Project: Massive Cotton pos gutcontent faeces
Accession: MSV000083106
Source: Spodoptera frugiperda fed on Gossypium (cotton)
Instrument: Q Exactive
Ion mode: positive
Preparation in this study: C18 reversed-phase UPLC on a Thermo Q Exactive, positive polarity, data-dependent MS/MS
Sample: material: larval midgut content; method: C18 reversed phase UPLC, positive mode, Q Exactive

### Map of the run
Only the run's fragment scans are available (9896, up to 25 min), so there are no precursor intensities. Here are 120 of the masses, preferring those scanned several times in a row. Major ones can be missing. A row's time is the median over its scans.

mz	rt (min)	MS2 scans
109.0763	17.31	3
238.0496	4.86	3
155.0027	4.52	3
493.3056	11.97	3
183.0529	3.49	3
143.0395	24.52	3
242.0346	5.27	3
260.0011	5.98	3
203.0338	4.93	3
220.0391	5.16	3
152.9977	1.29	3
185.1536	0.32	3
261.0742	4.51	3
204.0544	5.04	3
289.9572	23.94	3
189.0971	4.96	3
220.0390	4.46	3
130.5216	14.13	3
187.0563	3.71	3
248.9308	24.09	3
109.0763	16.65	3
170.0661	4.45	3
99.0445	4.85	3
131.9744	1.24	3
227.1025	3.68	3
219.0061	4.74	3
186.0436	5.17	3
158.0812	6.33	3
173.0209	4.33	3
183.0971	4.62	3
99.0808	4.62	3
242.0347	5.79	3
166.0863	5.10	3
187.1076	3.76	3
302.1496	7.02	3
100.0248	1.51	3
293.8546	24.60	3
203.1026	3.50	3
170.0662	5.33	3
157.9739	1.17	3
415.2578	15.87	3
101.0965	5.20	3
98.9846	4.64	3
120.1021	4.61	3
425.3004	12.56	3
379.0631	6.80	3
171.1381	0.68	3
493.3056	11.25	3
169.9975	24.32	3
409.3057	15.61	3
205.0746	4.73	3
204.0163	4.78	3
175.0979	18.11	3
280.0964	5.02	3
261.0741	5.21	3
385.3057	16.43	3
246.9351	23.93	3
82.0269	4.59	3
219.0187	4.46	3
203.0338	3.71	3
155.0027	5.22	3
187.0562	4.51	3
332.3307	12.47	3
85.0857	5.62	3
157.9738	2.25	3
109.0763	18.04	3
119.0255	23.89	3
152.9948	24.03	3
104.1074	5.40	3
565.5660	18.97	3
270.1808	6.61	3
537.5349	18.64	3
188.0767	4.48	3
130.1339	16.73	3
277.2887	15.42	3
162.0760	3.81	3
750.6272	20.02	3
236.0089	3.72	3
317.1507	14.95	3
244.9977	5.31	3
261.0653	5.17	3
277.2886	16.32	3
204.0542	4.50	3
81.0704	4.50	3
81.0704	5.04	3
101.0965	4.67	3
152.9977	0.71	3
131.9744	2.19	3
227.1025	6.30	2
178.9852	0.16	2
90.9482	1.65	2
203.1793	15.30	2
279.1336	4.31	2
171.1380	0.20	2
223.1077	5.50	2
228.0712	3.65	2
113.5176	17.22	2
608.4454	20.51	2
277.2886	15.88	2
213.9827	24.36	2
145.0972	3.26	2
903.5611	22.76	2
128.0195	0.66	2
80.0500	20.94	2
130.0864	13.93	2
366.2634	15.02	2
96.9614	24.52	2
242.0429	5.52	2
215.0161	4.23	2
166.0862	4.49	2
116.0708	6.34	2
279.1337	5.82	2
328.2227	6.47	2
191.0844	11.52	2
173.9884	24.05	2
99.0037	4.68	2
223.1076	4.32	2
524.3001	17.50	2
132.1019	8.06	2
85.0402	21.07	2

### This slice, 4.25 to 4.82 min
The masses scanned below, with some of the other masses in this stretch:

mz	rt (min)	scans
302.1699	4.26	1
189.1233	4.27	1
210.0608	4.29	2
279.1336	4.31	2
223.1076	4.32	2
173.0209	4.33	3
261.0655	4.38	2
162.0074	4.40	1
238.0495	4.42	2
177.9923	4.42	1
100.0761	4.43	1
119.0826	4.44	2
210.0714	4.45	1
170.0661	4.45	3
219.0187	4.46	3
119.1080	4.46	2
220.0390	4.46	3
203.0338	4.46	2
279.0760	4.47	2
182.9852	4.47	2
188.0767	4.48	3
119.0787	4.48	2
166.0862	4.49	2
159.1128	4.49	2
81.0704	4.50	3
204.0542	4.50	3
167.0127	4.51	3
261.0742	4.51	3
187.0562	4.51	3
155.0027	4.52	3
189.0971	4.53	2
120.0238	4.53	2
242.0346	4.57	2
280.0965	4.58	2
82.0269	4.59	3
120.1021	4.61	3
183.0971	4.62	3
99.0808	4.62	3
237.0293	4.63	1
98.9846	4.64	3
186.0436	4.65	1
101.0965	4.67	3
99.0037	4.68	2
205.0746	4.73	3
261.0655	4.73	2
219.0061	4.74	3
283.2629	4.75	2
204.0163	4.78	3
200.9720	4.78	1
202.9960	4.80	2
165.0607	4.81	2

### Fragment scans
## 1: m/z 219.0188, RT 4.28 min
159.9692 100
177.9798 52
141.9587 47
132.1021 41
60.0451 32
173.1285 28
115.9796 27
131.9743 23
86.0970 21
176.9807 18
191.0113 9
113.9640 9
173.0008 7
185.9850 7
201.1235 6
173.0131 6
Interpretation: Reads as inorganic or metal-containing ion. Confidence 0.80.

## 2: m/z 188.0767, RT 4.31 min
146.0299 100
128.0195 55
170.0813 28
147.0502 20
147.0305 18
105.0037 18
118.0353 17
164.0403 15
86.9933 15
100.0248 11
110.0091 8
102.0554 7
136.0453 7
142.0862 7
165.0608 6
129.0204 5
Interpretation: Mass differences fit C3H6 to 146.0299.

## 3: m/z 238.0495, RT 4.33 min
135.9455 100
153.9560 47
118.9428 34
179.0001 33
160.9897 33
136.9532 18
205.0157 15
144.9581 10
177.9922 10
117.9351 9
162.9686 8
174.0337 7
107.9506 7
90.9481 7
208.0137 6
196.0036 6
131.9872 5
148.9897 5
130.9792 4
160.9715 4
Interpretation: Reads as inorganic or metal-containing ion. Confidence 0.80.

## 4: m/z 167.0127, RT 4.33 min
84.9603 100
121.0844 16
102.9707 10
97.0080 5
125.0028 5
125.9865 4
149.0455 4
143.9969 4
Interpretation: Reads as calcium adduct ion (CaC5H7N2O2+). Confidence 0.51.

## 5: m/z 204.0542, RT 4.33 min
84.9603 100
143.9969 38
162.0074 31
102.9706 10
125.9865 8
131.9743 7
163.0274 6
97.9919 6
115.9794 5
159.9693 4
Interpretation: Reads as calcium adduct ion (CaC7H13N2ONa+). Confidence 0.70.

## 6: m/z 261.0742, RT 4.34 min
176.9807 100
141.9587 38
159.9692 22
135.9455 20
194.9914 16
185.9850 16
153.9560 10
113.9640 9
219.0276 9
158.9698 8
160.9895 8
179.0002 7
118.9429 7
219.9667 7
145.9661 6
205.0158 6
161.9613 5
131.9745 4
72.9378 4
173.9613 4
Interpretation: Reads as iron adduct ion (FeC6H20N3O3Na+). Confidence 0.95.

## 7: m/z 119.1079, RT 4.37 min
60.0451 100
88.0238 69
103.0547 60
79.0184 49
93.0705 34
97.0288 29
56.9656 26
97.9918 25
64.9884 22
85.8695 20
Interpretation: Small ions: 60.0451 C2H6NO+.

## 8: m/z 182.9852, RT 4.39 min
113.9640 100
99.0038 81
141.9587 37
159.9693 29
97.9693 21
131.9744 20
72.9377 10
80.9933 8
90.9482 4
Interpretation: Reads as inorganic or metal-containing ion. Confidence 0.80.

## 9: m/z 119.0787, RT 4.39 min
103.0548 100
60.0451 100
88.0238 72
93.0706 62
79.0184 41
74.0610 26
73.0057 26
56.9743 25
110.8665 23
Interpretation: Possibly a dimer of the ion at 60.0451.

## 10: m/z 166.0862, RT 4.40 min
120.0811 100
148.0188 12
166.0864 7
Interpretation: Likely formula C9H11NO2 ([M+H]+, ion C9H12NO2+). Confidence 0.98. Class: Carboxylic acids and derivatives.
Chance of each structure for C9H11NO2 [M+H]+: Phenylalanine, NC(Cc1ccccc1)C(=O)O, p=0.46; none of these, p=0.54

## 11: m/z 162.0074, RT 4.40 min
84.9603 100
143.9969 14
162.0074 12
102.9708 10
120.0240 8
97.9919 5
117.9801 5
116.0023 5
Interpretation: Reads as inorganic or metal-containing ion. Confidence 0.80.

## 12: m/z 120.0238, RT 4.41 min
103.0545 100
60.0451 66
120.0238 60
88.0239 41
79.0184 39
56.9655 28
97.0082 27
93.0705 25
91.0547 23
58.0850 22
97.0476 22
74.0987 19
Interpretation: Small ions: 60.0451 C2H6NO+.

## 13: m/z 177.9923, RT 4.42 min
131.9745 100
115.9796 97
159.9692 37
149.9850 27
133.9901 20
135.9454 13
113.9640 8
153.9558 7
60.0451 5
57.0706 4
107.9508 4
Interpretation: Reads as inorganic or metal-containing ion. Confidence 0.80.

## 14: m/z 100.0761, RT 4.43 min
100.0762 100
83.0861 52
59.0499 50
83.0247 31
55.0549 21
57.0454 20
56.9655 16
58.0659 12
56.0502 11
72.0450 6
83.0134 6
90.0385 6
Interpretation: Mass differences fit C2H4 to 72.0450, C2H2O to 58.0659, CH3NO to 55.0549. Assigned ions: 59.0499 C3H7O+, 58.0659 C3H8N+, 55.0549 C4H7+. Ion formula probably C5H10NO+.

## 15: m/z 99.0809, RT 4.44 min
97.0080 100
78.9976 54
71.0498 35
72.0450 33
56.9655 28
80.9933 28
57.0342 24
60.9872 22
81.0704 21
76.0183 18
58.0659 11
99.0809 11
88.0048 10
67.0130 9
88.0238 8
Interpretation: Mass differences fit H2O to 81.0704, C2H4 to 71.0498, C3H6 to 57.0342. Small ions: 81.0704 C6H9+, 71.0498 C4H7O+, 58.0659 C3H8N+, 57.0342 C3H5O+.

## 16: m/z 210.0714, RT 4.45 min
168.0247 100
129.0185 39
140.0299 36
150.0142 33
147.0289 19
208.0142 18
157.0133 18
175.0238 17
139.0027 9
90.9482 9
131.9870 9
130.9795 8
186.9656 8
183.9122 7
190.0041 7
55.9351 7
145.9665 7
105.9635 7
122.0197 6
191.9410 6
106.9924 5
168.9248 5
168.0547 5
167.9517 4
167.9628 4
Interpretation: Mass differences fit C3H6 to 168.0247.

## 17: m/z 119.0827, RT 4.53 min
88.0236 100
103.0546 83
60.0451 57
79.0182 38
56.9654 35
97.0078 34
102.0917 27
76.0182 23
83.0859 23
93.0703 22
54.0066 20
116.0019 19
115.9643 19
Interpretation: Possibly a dimer of the ion at 60.0451. Small ions: 83.0859 C6H11+, 60.0451 C2H6NO+.

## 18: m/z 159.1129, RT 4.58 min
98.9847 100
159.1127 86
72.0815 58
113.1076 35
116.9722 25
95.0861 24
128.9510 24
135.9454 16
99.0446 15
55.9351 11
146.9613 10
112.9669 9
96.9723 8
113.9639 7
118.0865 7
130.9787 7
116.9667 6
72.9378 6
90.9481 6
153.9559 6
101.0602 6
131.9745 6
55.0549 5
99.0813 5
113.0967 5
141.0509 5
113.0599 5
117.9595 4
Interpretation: Mass differences fit CH2O2 to 113.1076. Assigned ions: 118.0865 C5H12NO2+, 113.1076 C6H13N2+, 101.0602 C5H9O2+, 99.0446 C5H7O2+, 72.0815 C4H10N+, 55.0549 C4H7+. Likely formula C7H14N2O2 ([M+H]+, ion C7H15N2O2+).

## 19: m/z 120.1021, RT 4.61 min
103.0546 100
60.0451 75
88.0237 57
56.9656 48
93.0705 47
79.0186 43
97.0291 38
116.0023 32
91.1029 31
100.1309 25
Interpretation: Small ions: 60.0451 C2H6NO+.

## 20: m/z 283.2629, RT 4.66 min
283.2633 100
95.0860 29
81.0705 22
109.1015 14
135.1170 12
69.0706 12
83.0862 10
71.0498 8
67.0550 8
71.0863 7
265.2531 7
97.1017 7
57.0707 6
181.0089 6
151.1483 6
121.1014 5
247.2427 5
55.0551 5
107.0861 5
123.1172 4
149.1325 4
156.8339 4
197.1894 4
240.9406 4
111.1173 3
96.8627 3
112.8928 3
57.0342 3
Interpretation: Fragment formulas: 135.1170 C10H15+, 109.1015 C8H13+, 95.0860 C7H11+, 83.0862 C6H11+, 81.0705 C6H9+, 69.0706 C5H9+. Likely formula C18H34O2 ([M+H]+, ion C18H35O2+). Confidence 0.78.

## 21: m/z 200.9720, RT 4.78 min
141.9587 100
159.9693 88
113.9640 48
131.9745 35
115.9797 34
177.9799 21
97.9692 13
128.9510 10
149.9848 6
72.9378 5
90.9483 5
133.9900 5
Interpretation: Reads as inorganic or metal-containing ion. Confidence 0.80.

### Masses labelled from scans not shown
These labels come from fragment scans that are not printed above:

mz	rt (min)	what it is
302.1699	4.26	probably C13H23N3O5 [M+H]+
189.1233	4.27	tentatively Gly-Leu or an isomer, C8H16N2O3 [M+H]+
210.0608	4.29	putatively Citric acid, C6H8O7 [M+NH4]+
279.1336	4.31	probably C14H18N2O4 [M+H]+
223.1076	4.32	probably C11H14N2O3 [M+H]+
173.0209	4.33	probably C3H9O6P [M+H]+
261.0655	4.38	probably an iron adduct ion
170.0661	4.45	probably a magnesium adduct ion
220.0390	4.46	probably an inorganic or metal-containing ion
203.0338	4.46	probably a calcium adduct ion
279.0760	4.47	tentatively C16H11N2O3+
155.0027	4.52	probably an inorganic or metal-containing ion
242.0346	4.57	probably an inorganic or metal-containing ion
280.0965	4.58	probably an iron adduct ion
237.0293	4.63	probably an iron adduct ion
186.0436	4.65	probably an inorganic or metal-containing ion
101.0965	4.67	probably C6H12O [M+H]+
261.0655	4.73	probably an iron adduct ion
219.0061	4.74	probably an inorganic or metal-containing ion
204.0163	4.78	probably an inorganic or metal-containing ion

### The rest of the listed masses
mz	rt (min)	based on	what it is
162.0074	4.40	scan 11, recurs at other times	probably an inorganic or metal-containing ion (perhaps background, or a peak's tail)
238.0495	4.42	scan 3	probably an inorganic or metal-containing ion
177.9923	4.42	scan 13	probably an inorganic or metal-containing ion
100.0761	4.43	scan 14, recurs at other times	tentatively C5H10NO+ (perhaps background, or a peak's tail)
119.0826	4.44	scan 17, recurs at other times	unknown (perhaps background, or a peak's tail)
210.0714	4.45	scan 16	unknown
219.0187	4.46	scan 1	probably an inorganic or metal-containing ion
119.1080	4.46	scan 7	unknown
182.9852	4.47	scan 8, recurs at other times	probably an inorganic or metal-containing ion (perhaps background, or a peak's tail)
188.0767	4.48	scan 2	unknown
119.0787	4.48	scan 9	unknown
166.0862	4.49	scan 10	probably C9H11NO2 [M+H]+
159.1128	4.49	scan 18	probably C7H14N2O2 [M+H]+
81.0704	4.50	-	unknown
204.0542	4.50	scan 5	probably a calcium adduct ion
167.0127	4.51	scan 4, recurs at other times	probably a calcium adduct ion (perhaps background, or a peak's tail)
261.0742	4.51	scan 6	probably an iron adduct ion
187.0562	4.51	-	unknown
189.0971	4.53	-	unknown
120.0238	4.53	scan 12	unknown
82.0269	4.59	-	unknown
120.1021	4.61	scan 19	unknown
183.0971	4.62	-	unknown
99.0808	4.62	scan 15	unknown
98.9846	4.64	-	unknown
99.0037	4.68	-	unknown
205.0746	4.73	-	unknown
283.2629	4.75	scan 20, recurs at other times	probably C18H34O2 [M+H]+ (perhaps background, or a peak's tail)
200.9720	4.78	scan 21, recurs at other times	probably an inorganic or metal-containing ion (perhaps background, or a peak's tail)
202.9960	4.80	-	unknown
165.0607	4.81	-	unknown